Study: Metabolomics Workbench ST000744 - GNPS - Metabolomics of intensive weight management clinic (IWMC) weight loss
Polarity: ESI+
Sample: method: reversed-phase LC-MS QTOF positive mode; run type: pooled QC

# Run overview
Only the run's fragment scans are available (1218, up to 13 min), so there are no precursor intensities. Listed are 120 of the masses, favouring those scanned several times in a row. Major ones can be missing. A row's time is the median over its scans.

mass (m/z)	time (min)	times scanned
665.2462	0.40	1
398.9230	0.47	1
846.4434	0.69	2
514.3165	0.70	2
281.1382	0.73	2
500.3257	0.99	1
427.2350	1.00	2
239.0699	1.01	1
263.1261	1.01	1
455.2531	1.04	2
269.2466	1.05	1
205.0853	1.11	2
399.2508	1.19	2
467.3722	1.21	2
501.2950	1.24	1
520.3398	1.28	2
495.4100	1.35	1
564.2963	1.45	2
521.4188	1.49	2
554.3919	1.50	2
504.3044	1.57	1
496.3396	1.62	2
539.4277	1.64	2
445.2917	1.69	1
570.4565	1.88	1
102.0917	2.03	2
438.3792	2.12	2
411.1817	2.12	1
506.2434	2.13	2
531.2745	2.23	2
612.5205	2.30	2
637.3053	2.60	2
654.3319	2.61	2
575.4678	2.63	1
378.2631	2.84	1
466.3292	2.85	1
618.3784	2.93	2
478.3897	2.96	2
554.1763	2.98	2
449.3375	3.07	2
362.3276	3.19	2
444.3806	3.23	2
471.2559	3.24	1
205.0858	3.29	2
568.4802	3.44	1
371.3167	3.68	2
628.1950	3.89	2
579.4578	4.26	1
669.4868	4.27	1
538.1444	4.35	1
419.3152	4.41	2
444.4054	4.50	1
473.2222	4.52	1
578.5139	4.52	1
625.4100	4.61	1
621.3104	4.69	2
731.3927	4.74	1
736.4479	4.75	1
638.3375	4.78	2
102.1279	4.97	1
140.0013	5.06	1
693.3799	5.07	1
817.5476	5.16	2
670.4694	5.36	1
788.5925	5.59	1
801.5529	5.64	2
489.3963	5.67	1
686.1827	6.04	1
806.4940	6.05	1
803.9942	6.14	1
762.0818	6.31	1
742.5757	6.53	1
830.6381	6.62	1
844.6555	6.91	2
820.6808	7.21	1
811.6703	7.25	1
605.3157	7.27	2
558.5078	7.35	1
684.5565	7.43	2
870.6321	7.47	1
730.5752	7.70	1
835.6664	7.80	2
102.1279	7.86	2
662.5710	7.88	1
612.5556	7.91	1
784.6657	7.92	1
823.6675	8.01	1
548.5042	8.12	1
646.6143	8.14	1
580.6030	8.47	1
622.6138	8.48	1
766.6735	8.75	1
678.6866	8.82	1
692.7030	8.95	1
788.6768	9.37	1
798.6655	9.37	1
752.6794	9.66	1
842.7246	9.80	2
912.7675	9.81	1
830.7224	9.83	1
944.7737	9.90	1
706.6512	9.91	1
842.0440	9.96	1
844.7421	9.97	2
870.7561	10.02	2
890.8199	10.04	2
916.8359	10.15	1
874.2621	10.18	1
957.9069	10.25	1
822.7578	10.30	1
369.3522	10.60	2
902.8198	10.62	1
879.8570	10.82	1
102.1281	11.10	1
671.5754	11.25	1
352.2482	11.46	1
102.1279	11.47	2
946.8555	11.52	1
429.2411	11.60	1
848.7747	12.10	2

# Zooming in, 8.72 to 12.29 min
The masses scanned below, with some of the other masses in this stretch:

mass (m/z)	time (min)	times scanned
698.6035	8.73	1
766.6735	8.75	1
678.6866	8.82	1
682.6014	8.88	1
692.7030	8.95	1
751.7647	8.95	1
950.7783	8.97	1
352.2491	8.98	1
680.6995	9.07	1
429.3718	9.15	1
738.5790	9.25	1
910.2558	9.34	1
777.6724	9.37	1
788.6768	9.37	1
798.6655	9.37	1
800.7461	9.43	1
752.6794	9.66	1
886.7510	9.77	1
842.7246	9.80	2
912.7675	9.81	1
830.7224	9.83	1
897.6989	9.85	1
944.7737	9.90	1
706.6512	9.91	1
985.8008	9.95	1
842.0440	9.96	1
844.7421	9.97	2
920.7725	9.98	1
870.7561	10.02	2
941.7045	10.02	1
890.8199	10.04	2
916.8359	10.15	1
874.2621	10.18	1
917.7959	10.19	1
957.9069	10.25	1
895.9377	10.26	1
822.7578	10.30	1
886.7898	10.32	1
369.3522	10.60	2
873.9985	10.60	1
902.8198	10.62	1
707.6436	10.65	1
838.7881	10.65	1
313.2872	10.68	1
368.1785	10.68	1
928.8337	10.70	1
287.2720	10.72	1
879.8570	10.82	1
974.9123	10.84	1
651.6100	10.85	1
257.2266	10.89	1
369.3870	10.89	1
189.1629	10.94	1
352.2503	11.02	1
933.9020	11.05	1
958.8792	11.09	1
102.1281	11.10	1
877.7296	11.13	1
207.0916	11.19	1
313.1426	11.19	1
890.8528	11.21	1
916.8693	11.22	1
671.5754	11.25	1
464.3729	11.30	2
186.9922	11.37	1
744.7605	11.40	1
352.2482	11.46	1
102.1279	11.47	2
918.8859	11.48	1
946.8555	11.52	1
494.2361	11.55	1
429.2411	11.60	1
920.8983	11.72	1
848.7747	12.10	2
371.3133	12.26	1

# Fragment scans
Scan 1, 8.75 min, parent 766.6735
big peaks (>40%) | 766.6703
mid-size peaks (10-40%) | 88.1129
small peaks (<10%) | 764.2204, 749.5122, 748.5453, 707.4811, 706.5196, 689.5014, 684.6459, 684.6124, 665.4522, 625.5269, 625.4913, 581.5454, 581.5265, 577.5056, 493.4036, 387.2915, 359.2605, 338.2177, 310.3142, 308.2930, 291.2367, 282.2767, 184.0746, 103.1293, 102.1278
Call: By mass alone: 102.1278 C6H16N+, 88.1129 C5H14N+.

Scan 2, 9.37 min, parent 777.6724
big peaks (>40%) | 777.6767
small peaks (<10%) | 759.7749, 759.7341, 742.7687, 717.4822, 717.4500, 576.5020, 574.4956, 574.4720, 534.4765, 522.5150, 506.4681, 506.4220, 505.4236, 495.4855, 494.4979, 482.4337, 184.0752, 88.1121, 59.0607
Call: By mass alone: 88.1121 C5H14N+, 59.0607 C2H7N2+.

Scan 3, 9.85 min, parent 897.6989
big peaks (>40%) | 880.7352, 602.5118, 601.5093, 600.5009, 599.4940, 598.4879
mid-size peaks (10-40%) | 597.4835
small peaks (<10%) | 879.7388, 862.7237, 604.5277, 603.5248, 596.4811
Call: Composition C57H94NaO6+; not identified further. Another ion of the same compound would help confirm this.

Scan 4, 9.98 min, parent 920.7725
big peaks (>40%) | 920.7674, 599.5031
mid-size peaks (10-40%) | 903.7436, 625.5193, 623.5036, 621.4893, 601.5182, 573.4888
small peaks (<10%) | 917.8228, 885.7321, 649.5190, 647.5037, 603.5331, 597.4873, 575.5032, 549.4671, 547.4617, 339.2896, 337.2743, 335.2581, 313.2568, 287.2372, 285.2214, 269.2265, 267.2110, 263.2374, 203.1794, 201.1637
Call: Lipid: TG 56:8 (C59H98O6, [M+NH4]+).
Peak formulas, by exact mass:
- 201.1637: C15H21+
- 203.1794: C15H23+
- 267.2110: C20H27+
- 269.2265: C20H29+
- 285.2214: C20H29O+
- 287.2372: C20H31O+
- 337.2743: C21H37O3+
- 339.2896: C21H39O3+
- 573.4888: C37H65O4+
- 575.5032: C37H67O4+
- 597.4873: C39H65O4+
- 599.5031: C39H67O4+
- 601.5182: C39H69O4+
- 621.4893: C41H65O4+
- 623.5036: C41H67O4+
- 625.5193: C41H69O4+
- 647.5037: C43H67O4+
- 649.5190: C43H69O4+
- 885.7321: C59H97O5+ loss of H2O + NH3
- 903.7436: C59H99O6+ loss of NH3
- 920.7674: precursor

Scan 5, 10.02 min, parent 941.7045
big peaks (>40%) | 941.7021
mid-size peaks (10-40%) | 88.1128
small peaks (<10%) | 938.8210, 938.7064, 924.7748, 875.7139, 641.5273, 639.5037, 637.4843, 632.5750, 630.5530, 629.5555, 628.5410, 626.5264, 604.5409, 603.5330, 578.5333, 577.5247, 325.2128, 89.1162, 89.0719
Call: Appears at about the same time as scan 4, and the two masses fit one molecule, C59H98O6, as [M+NH4]+ there and [M+K]+ here. That would make the ion C59H98KO6+.

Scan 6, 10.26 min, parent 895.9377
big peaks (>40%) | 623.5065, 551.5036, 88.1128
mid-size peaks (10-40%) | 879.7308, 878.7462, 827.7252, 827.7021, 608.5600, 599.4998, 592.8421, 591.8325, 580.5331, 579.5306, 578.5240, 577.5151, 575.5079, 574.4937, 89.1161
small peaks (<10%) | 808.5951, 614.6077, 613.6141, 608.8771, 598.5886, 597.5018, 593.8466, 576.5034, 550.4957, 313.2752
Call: By mass alone: 88.1128 C5H14N+.

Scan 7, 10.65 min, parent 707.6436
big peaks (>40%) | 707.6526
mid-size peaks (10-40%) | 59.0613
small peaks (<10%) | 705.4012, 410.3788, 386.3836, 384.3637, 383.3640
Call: Ranked ion formulas (unconfirmed): C47H83N2O2+, score 0.26. By mass alone: 59.0613 C2H7N2+.

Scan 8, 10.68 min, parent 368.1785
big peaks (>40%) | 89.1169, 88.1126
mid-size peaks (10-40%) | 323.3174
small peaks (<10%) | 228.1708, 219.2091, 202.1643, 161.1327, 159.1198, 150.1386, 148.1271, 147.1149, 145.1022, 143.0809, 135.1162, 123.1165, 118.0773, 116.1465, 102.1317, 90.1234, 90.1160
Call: By mass alone: 161.1327 C12H17+, 135.1162 C10H15+, 88.1126 C5H14N+.

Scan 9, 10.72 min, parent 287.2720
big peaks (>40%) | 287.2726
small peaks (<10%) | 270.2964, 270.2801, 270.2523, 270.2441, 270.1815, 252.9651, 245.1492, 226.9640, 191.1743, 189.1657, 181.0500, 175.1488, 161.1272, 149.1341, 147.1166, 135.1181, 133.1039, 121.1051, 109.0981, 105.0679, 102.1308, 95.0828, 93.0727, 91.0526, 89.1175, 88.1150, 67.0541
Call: Best ion formula, uncertain: C21H35+. This scan alone may not settle the call.

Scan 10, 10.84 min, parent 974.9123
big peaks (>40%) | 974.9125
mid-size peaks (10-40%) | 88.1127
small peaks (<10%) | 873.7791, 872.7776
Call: Best ion formula, uncertain: C62H120NO6+.
Peak formulas, by exact mass:
- 872.7776: C56H104O6+•
- 974.9125: precursor

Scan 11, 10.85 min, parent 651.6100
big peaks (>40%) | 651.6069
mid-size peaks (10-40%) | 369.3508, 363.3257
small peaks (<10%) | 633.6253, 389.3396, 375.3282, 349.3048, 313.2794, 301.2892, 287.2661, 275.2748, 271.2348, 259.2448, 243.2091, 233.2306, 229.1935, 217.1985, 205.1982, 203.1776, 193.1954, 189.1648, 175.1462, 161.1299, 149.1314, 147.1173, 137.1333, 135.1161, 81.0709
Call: A weak lead: CE 18:1, C45H78O2, [M+H]+.
Peak formulas, by exact mass:
- 81.0709: C6H9+
- 243.2091: C18H27+
- 363.3257: C24H43O2+
- 369.3508: C27H45+
- 375.3282: C25H43O2+
- 651.6069: precursor

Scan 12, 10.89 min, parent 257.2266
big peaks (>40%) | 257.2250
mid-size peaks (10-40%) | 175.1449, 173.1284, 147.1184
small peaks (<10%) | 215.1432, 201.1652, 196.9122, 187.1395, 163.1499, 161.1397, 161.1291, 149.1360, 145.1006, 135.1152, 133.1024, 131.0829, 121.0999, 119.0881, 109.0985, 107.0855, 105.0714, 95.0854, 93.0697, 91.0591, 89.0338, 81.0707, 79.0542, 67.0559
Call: Best ion formula, uncertain: C19H29+. This spectrum alone may not be enough to confirm it.

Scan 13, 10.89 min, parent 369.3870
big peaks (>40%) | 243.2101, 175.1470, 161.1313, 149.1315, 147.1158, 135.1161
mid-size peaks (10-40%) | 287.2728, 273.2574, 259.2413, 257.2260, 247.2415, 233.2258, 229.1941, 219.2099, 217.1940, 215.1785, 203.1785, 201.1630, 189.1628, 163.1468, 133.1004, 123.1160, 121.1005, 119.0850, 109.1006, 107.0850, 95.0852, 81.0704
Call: By mass alone: 119.0850 C9H11+, 109.1006 C8H13+, 107.0850 C8H11+, 95.0852 C7H11+, 81.0704 C6H9+.

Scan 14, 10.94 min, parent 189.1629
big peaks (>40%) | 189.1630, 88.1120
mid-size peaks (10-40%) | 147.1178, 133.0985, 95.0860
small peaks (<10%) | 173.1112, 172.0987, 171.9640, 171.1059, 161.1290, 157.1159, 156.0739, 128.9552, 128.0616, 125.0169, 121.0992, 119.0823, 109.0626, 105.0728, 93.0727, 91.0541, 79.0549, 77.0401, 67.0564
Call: Best ion formula, uncertain: C14H21+. This spectrum alone may not be enough to confirm it.

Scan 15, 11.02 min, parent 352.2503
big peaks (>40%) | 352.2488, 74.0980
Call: Composition C20H34NO4+; not identified further. This scan alone may not settle the call.

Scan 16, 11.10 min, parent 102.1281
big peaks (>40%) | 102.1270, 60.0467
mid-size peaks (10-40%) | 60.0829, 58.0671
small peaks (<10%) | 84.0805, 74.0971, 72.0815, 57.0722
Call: Best ion formula, uncertain: C6H16N+. Possibly formed in the source. Some main peaks are unassigned, so the spectrum may be mixed.

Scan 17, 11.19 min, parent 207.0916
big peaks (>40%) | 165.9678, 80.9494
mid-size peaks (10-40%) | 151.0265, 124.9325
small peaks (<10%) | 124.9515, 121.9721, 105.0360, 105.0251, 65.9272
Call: Reads as calcium adduct ion (CaC8H18NONa+).

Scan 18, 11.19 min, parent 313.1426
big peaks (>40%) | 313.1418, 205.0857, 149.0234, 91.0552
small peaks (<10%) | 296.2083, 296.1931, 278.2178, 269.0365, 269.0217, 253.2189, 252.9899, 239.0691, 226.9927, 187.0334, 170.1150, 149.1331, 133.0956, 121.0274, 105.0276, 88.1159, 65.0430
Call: Likely Benzyl butyl phthalate, CCCCOC(=O)c1ccccc1C(=O)OCc1ccccc1 or a close isomer (C19H20O4, [M+H]+). Likely class: Benzene and substituted derivatives.
Possible structures for C19H20O4 [M+H]+ (probability):
- 44% Benzyl butyl phthalate, CCCCOC(=O)c1ccccc1C(=O)OCc1ccccc1
- 56% not listed
Peak formulas, by exact mass:
- 91.0552: C7H7+
- 149.0234: C8H5O3+ loss of C11H16O
- 205.0857: C12H13O3+ loss of C7H8O
- 239.0691: C15H11O3+ loss of C4H10O
- 313.1418: precursor

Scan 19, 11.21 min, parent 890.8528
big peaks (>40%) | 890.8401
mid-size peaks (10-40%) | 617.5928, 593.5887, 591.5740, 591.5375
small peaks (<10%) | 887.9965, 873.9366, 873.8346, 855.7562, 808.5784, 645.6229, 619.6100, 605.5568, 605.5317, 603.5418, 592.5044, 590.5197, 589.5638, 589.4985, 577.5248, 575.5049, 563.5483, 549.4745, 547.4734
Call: Composition C57H112NO5+; not identified further. This scan alone may not settle the call.

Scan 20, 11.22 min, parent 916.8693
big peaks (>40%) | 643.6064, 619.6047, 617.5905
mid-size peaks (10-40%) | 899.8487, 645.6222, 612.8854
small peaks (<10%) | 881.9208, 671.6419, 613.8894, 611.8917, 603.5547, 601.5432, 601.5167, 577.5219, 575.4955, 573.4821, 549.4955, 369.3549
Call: Best ion formula, uncertain: C59H114NO5+.
Peak formulas, by exact mass:
- 617.5905: C41H77O3+
- 619.6047: C41H79O3+
- 643.6064: C43H79O3+
- 645.6222: C43H81O3+
- 899.8487: C59H111O5+ loss of NH3

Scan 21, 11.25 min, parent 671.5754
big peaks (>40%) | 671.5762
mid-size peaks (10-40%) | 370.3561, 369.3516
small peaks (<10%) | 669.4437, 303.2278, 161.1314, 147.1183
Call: A weak lead: CE 18:2, C45H76O2, [M+Na]+.
Peak formulas, by exact mass:
- 303.2278: C18H32NaO2+
- 671.5762: precursor

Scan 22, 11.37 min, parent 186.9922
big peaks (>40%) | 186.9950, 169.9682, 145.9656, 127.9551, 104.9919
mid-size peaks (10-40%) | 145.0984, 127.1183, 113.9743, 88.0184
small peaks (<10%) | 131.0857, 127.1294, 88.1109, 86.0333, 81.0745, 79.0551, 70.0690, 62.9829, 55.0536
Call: Unknown.

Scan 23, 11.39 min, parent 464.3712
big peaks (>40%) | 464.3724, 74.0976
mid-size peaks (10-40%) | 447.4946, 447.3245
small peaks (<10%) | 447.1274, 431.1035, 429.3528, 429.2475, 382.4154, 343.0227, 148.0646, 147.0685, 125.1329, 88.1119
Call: Best ion formula, uncertain: C28H50NO4+. This scan alone may not settle the call.
Peak formulas, by exact mass:
- 74.0976: C4H12N+
- 88.1119: C5H14N+
- 464.3724: precursor

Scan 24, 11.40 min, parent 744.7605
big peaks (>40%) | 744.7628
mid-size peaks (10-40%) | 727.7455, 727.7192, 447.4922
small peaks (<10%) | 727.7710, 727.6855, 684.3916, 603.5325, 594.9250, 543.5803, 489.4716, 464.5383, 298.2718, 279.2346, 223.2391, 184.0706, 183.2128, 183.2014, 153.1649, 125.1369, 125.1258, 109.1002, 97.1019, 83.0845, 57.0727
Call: Best ion formula, uncertain: C50H98NO2+. This scan alone may not settle the call.

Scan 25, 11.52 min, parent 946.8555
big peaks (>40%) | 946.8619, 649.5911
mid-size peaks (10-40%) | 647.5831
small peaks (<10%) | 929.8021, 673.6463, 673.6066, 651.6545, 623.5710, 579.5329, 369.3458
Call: Best ion formula, uncertain: C63H112NO4+.
Peak formulas, by exact mass:
- 647.5831: C41H77NO4+•
- 649.5911: C45H77O2+
- 946.8619: precursor

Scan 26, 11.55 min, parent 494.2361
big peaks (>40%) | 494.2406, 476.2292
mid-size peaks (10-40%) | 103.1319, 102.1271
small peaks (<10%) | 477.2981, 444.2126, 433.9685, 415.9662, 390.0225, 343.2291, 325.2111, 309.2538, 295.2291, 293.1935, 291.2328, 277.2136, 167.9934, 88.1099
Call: Best ion formula, uncertain: C26H40NO4S2+.
Peak formulas, by exact mass:
- 102.1271: C6H16N+
- 167.9934: C7H6NS2+
- 293.1935: C18H29OS+
- 476.2292: C26H38NO3S2+ loss of H2O
- 494.2406: precursor

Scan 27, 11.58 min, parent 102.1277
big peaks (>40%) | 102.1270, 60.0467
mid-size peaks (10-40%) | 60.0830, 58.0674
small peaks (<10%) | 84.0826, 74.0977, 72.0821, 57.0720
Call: Best ion formula, uncertain: C6H16N+. Some main peaks are unassigned, so the spectrum may be mixed.

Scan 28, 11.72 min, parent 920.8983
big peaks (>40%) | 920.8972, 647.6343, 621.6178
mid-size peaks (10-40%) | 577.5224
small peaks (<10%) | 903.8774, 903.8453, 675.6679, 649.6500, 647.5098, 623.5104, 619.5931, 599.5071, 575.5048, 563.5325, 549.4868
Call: Best ion formula, uncertain: C59H118NO5+.
Peak formulas, by exact mass:
- 621.6178: C41H81O3+
- 647.6343: C43H83O3+
- 649.6500: C43H85O3+
- 675.6679: C45H87O3+
- 903.8774: C59H115O5+ loss of NH3
- 920.8972: precursor

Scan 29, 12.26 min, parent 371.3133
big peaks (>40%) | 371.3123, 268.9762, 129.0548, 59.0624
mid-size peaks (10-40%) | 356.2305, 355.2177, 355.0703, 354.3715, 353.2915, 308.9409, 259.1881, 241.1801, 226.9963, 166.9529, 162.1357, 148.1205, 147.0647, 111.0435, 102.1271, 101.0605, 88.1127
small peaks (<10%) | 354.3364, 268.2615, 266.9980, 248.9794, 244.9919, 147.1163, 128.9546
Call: Ion C22H43O4+, likely [M+H]+ of C22H42O4; structure open.

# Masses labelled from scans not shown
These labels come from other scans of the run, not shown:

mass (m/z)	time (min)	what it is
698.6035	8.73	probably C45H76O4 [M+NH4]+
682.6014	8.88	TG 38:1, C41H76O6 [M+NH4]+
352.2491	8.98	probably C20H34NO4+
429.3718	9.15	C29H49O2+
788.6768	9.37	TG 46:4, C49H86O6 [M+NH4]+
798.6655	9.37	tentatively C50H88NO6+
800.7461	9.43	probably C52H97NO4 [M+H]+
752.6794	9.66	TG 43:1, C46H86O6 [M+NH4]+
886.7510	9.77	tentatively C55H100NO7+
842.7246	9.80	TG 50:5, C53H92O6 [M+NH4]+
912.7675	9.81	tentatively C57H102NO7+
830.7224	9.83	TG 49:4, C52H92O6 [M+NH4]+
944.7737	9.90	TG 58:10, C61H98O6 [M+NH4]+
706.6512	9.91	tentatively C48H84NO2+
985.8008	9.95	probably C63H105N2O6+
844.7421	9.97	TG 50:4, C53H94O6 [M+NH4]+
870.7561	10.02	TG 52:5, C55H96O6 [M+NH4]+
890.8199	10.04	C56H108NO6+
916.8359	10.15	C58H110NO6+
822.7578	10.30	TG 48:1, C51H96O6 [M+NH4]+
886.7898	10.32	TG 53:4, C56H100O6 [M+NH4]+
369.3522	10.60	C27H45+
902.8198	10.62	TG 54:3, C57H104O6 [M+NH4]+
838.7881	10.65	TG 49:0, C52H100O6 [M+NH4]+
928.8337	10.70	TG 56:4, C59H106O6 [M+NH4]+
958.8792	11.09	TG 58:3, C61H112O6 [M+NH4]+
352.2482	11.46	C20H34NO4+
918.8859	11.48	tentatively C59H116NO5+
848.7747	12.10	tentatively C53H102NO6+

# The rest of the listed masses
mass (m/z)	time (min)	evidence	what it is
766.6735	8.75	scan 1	unassigned
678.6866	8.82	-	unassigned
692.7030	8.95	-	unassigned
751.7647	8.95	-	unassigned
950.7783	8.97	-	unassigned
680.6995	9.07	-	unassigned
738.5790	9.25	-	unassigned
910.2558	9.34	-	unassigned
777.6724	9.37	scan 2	unassigned
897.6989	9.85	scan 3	probably C57H94NaO6+
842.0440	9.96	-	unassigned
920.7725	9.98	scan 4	TG 56:8, C59H98O6 [M+NH4]+
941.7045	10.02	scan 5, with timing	probably [M+K]+ of the molecule that gives 920.7725 (TG 56:8)
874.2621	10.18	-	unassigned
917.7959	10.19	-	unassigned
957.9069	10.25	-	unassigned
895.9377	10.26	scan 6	unassigned
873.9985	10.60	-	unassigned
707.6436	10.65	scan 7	unassigned
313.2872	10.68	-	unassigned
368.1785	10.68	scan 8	unassigned
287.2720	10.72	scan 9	tentatively C21H35+
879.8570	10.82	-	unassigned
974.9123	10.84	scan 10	tentatively C62H120NO6+
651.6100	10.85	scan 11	tentatively CE 18:1, C45H78O2 [M+H]+
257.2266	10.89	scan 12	tentatively C19H29+
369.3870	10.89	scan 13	unassigned
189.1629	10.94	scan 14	tentatively C14H21+
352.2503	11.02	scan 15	probably C20H34NO4+
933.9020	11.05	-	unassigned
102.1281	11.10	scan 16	tentatively C6H16N+ (the spectrum may be mixed)
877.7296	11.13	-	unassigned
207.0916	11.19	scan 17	probably a calcium adduct ion
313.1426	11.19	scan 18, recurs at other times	likely Benzyl butyl phthalate or an isomer, C19H20O4 [M+H]+, usually a lab contaminant (perhaps background, or a peak's tail)
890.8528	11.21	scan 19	probably C57H112NO5+
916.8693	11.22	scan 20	tentatively C59H114NO5+
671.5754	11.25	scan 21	tentatively CE 18:2, C45H76O2 [M+Na]+
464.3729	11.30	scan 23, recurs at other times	tentatively C28H50NO4+ (perhaps background, or a peak's tail)
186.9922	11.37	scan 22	unassigned
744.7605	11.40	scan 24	tentatively C50H98NO2+
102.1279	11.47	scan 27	tentatively C6H16N+ (the spectrum may be mixed)
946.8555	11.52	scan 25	tentatively C63H112NO4+
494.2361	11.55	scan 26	tentatively C26H40NO4S2+
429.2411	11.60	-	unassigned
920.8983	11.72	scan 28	tentatively C59H118NO5+
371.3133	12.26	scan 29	probably C22H42O4 [M+H]+

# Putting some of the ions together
- At 9.98 min, 2 masses probably come from one molecule, TG 56:8 (C59H98O6): 920.7725 [M+NH4]+ and 941.7045 [M+K]+.